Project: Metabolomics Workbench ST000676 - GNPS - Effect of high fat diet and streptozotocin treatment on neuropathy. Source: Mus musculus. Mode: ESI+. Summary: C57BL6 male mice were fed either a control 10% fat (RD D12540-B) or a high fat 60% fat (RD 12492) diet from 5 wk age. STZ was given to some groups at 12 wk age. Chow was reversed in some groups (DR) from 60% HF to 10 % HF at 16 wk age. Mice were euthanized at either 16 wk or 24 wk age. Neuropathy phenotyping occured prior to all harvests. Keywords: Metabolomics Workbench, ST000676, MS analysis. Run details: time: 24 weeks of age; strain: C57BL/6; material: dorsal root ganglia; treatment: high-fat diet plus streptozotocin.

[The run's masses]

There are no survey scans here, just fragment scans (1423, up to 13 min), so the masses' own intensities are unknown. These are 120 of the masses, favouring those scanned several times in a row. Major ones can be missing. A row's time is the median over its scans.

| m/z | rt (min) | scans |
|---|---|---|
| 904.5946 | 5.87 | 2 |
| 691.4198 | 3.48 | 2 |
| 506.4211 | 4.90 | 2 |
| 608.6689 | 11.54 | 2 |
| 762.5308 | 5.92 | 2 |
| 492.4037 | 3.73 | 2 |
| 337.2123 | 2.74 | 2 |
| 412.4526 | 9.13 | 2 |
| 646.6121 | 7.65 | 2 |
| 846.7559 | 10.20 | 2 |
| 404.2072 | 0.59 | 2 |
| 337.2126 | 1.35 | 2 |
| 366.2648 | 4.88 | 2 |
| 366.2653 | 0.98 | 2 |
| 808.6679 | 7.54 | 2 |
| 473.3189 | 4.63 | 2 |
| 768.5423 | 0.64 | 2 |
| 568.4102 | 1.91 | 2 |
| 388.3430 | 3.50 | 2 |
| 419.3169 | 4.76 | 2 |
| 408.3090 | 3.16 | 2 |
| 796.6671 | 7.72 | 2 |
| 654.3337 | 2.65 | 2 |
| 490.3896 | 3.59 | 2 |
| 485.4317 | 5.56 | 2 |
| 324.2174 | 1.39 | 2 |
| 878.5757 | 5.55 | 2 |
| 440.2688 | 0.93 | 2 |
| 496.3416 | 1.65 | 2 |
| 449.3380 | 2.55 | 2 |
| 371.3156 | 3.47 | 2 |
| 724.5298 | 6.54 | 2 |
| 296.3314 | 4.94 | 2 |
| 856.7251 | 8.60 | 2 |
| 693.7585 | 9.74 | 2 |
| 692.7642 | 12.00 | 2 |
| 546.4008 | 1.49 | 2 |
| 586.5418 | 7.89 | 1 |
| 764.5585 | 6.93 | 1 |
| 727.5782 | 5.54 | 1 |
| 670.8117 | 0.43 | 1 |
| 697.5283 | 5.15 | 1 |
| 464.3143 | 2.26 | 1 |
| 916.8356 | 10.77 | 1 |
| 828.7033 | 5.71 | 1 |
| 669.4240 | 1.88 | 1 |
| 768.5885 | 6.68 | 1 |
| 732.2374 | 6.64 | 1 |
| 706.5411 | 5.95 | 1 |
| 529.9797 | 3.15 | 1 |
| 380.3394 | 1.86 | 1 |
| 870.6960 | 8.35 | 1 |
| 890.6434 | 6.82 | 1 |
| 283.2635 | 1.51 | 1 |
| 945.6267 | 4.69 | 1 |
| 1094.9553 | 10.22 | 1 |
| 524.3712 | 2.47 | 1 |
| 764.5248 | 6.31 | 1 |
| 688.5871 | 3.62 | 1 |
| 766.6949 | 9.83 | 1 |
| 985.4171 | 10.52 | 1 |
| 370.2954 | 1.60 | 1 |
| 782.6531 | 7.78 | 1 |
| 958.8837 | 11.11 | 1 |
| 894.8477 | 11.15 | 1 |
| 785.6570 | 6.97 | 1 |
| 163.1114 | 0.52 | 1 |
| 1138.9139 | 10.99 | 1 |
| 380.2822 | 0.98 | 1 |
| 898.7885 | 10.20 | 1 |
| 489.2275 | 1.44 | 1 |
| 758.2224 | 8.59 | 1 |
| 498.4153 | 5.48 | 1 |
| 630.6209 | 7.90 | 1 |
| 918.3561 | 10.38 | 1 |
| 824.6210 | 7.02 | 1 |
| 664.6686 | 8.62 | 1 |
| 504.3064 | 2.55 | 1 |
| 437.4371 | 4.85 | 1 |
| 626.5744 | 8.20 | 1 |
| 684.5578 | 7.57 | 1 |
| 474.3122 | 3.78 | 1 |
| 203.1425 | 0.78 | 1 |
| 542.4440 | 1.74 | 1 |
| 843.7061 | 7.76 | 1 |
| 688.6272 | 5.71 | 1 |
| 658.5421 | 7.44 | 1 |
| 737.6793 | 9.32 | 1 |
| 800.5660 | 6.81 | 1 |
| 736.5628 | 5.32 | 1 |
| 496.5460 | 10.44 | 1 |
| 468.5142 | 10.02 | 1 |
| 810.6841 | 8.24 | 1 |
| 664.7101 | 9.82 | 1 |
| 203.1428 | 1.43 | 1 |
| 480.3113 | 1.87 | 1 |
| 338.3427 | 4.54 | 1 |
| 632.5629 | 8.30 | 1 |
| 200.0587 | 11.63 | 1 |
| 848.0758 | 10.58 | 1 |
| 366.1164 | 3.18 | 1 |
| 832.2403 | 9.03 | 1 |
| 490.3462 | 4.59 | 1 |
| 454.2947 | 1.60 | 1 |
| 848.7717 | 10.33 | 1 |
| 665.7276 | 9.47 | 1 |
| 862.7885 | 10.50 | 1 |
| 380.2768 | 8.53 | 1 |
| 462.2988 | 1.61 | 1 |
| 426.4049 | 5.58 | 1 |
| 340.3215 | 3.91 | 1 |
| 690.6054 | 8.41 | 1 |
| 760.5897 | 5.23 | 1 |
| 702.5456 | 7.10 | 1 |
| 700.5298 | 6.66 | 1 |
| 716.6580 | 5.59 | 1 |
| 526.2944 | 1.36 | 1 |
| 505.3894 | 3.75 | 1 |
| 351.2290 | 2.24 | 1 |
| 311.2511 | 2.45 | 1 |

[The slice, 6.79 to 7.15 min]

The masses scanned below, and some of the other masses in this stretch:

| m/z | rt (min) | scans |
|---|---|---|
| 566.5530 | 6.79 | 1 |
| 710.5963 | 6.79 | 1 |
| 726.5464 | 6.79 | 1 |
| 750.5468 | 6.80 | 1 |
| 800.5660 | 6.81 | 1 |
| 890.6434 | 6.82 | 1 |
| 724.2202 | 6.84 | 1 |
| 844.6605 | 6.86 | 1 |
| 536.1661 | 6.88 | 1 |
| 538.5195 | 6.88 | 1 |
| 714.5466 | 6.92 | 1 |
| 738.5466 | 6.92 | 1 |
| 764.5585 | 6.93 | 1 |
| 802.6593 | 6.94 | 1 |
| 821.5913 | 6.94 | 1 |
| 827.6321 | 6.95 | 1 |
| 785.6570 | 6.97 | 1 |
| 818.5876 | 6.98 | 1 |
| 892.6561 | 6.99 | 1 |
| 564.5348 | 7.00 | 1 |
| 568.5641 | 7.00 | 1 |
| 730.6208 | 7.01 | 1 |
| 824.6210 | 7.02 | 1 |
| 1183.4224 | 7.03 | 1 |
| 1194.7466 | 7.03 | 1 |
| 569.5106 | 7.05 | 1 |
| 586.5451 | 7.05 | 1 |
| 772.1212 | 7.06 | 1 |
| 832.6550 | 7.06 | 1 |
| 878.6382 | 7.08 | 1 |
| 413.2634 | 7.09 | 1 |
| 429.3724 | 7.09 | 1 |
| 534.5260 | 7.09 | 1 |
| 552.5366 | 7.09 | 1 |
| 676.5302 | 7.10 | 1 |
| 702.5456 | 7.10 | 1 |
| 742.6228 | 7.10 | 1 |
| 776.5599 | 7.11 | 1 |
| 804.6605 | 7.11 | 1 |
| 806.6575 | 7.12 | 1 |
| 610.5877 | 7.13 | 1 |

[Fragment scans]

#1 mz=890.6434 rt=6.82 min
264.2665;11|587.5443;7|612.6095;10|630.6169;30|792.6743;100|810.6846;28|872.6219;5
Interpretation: Tentatively the lipid SHexCer 42:2;O2 (C48H91NO11S, [M+H]+).
Peaks: 872.6219 C48H90NO10S+ | 810.6846 C48H92NO8+ | 792.6743 C48H90NO7+ | 630.6169 C42H80NO2+ | 587.5443 C36H75O3S+ | 264.2665 C18H34N+

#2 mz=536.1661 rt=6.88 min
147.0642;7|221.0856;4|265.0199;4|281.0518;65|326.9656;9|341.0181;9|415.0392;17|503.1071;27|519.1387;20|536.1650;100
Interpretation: Likely siloxane background ion.

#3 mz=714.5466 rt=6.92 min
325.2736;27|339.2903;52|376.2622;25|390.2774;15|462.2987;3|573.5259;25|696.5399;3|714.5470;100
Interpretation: Ion formula probably C40H77NO7P+.
Peaks: 714.5470 C40H77NO7P+ precursor | 573.5259 C38H69O3+ | 462.2987 C23H45NO6P+ | 339.2903 C21H39O3+ | 325.2736 C20H37O3+

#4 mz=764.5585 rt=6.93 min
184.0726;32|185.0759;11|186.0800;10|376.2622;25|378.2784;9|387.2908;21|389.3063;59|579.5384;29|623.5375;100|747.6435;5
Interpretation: The ion is C44H79NO7P+.
Peaks: 579.5384 C40H69NO+• | 389.3063 C25H41O3+ | 387.2908 C25H39O3+ | 184.0726 C5H15NO4P+

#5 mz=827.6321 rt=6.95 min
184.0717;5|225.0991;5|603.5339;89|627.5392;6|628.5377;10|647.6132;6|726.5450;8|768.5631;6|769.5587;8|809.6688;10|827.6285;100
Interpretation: Tentatively the lipid PC 38:4 (C46H84NO8P, [M+NH4]+). This ion alone may not settle the call.
Peaks: 827.6285 C46H88N2O8P+ precursor | 726.5450 C41H77NO7P+ | 225.0991 C7H18N2O4P+ | 184.0717 C5H15NO4P+

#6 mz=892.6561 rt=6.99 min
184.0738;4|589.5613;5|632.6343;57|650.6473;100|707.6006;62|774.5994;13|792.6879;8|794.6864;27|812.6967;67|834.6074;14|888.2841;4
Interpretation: Tentatively the lipid SHexCer 42:1;O2 (C48H93NO11S, [M+H]+).
Peaks: 834.6074 C45H88NO10S+ | 812.6967 C48H94NO8+ | 794.6864 C48H92NO7+ | 792.6879 C45H94NO9+ | 650.6473 C42H84NO3+ | 632.6343 C42H82NO2+

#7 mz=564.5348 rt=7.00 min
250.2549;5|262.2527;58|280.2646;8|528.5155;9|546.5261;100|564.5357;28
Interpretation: Tentatively the lipid Cer 36:2;O2 (C36H69NO3, [M+H]+).
Peaks: 564.5357 C36H70NO3+ precursor | 546.5261 C36H68NO2+ | 528.5155 C36H66NO+ | 280.2646 C18H34NO+ | 262.2527 C18H32N+

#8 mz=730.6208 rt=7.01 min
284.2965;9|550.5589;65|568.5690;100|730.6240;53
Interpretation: Probably HexCer 36:0;O2, C42H83NO8, as [M+H]+.
Peaks: 730.6240 C42H84NO8+ precursor | 568.5690 C36H74NO3+ | 550.5589 C36H72NO2+

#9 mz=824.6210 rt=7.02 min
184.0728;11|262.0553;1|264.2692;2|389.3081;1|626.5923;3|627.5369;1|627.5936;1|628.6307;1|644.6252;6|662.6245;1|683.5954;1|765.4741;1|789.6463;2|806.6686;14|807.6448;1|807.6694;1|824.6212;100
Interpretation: Ion formula probably C47H87NO8P+.
Peaks: 824.6212 C47H87NO8P+ precursor | 683.5954 C45H79O4+ | 264.2692 C18H34N+ | 184.0728 C5H15NO4P+

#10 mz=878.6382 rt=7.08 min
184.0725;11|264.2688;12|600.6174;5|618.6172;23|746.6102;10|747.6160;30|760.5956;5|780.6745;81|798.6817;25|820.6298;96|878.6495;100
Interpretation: Ion C47H92NO11S+, likely [M+H]+ of C47H91NO11S; structure open.
Peaks: 820.6298 C45H90NO9S+ | 798.6817 C47H92NO8+ | 780.6745 C47H90NO7+ | 760.5956 C42H82NO10+ | 618.6172 C41H80NO2+ | 264.2688 C18H34N+

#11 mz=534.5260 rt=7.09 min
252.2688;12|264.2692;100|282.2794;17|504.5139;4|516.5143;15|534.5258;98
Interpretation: The ion is C35H68NO2+.
Peaks: 534.5258 C35H68NO2+ precursor | 516.5143 C35H66NO+ | 504.5139 C34H66NO+ | 282.2794 C18H36NO+ | 264.2692 C18H34N+ | 252.2688 C17H34N+

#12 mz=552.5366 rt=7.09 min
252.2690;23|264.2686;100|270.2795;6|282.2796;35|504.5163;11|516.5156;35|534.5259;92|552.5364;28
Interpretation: The fragments point to ceramide: Cer 18:1;O2/17:0, C35H69NO3, [M+H]+.
Peaks: 552.5364 C35H70NO3+ precursor | 534.5259 C35H68NO2+ | 516.5156 C35H66NO+ | 504.5163 C34H66NO+ | 282.2796 C18H36NO+ | 270.2795 C17H36NO+ | 264.2686 C18H34N+ | 252.2690 C17H34N+

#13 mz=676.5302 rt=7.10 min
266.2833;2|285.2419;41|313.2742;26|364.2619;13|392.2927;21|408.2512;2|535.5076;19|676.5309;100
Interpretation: Ion C37H75NO7P+, likely [M+H]+ of C37H74NO7P; structure open. Likely class: Glycerophospholipids.
Peaks: 676.5309 C37H75NO7P+ precursor | 535.5076 C35H67O3+ | 408.2512 C19H39NO6P+ | 392.2927 C20H43NO4P+ | 313.2742 C19H37O3+ | 285.2419 C17H33O3+ | 266.2833 C18H36N+

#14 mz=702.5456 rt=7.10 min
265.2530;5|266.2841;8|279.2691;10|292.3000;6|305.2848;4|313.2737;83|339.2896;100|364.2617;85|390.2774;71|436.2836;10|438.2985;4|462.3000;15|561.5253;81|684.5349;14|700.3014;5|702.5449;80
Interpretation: Ion C39H77NO7P+, likely [M+H]+ of C39H76NO7P; structure open.
Peaks: 702.5449 C39H77NO7P+ precursor | 684.5349 C39H75NO6P+ | 561.5253 C37H69O3+ | 462.3000 C23H45NO6P+ | 438.2985 C21H45NO6P+ | 436.2836 C21H43NO6P+ | 390.2774 C20H41NO4P+ | 339.2896 C21H39O3+ | 313.2737 C19H37O3+ | 305.2848 C21H37O+ | 292.3000 C20H38N+ | 279.2691 C19H35O+ | 266.2841 C18H36N+ | 265.2530 C18H33O+

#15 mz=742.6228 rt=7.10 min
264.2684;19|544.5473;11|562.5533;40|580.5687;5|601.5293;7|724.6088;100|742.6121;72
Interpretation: [M+H]+ of HexCer 37:1;O2, C43H83NO8.
Peaks: 742.6121 C43H84NO8+ precursor | 724.6088 C43H82NO7+ | 580.5687 C37H74NO3+ | 562.5533 C37H72NO2+ | 544.5473 C37H70NO+ | 264.2684 C18H34N+

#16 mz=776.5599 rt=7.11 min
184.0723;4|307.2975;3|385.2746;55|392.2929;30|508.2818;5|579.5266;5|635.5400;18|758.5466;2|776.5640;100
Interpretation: The ion is C45H79NO7P+. Likely class: Glycerophospholipids.
Peaks: 776.5640 C45H79NO7P+ precursor | 758.5466 C45H77NO6P+ | 635.5400 C43H71O3+ | 508.2818 C27H43NO6P+ | 385.2746 C25H37O3+ | 307.2975 C21H39O+ | 184.0723 C5H15NO4P+

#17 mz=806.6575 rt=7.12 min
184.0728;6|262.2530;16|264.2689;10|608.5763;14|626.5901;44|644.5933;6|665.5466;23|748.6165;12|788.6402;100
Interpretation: Ion C48H88NO8+, likely [M+H]+ of C48H87NO8; structure open.
Peaks: 788.6402 C48H86NO7+ | 748.6165 C46H84O7+• | 626.5901 C42H76NO2+ | 608.5763 C42H74NO+ | 264.2689 C18H34N+ | 262.2530 C18H32N+

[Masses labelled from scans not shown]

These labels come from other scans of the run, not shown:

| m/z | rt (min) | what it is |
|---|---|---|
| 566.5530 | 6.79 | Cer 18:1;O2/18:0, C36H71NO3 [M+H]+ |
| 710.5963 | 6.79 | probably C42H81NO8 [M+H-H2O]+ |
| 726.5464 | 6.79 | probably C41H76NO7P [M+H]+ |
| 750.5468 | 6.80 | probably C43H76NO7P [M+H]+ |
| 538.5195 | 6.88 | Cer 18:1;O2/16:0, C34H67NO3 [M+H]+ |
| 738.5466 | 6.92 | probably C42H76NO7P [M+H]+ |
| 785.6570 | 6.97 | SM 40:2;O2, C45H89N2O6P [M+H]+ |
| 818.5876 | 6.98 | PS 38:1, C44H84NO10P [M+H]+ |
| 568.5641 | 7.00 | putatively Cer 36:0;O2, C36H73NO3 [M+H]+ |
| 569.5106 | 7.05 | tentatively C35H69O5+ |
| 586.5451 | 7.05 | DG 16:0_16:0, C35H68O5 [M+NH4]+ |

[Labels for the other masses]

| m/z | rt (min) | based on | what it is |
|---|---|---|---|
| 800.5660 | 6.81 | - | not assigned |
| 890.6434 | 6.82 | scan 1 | tentatively SHexCer 42:2;O2, C48H91NO11S [M+H]+ |
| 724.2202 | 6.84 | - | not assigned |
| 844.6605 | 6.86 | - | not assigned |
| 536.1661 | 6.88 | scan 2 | probably a siloxane background ion |
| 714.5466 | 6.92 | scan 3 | tentatively C40H77NO7P+ |
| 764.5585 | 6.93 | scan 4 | C44H79NO7P+ |
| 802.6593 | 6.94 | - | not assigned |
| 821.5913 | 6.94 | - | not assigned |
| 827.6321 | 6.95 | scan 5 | tentatively PC 38:4, C46H84NO8P [M+NH4]+ |
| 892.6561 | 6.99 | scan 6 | tentatively SHexCer 42:1;O2, C48H93NO11S [M+H]+ |
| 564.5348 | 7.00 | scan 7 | tentatively Cer 36:2;O2, C36H69NO3 [M+H]+ |
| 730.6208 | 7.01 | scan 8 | likely HexCer 36:0;O2, C42H83NO8 [M+H]+ |
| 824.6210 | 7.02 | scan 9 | tentatively C47H87NO8P+ |
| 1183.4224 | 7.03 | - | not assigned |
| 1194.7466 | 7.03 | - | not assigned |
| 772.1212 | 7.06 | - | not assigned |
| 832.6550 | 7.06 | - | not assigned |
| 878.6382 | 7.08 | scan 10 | probably C47H91NO11S [M+H]+ |
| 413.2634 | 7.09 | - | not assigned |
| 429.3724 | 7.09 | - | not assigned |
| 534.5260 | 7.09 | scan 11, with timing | probably [M+H-H2O]+ of the molecule that gives 552.5366 (Cer 18:1;O2/17:0) |
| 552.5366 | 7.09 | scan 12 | Cer 18:1;O2/17:0, C35H69NO3 [M+H]+ |
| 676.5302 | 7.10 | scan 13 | probably C37H74NO7P [M+H]+ |
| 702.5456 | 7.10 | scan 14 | probably C39H76NO7P [M+H]+ |
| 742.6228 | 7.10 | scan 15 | HexCer 37:1;O2, C43H83NO8 [M+H]+ |
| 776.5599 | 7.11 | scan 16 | C45H79NO7P+ |
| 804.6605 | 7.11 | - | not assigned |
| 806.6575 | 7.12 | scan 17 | probably C48H87NO8 [M+H]+ |
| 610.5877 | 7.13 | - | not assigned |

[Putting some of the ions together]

- At 7.09 min, 2 masses probably come from one molecule, Cer 18:1;O2/17:0 (C35H69NO3): 552.5366 [M+H]+ and 534.5260 [M+H-H2O]+.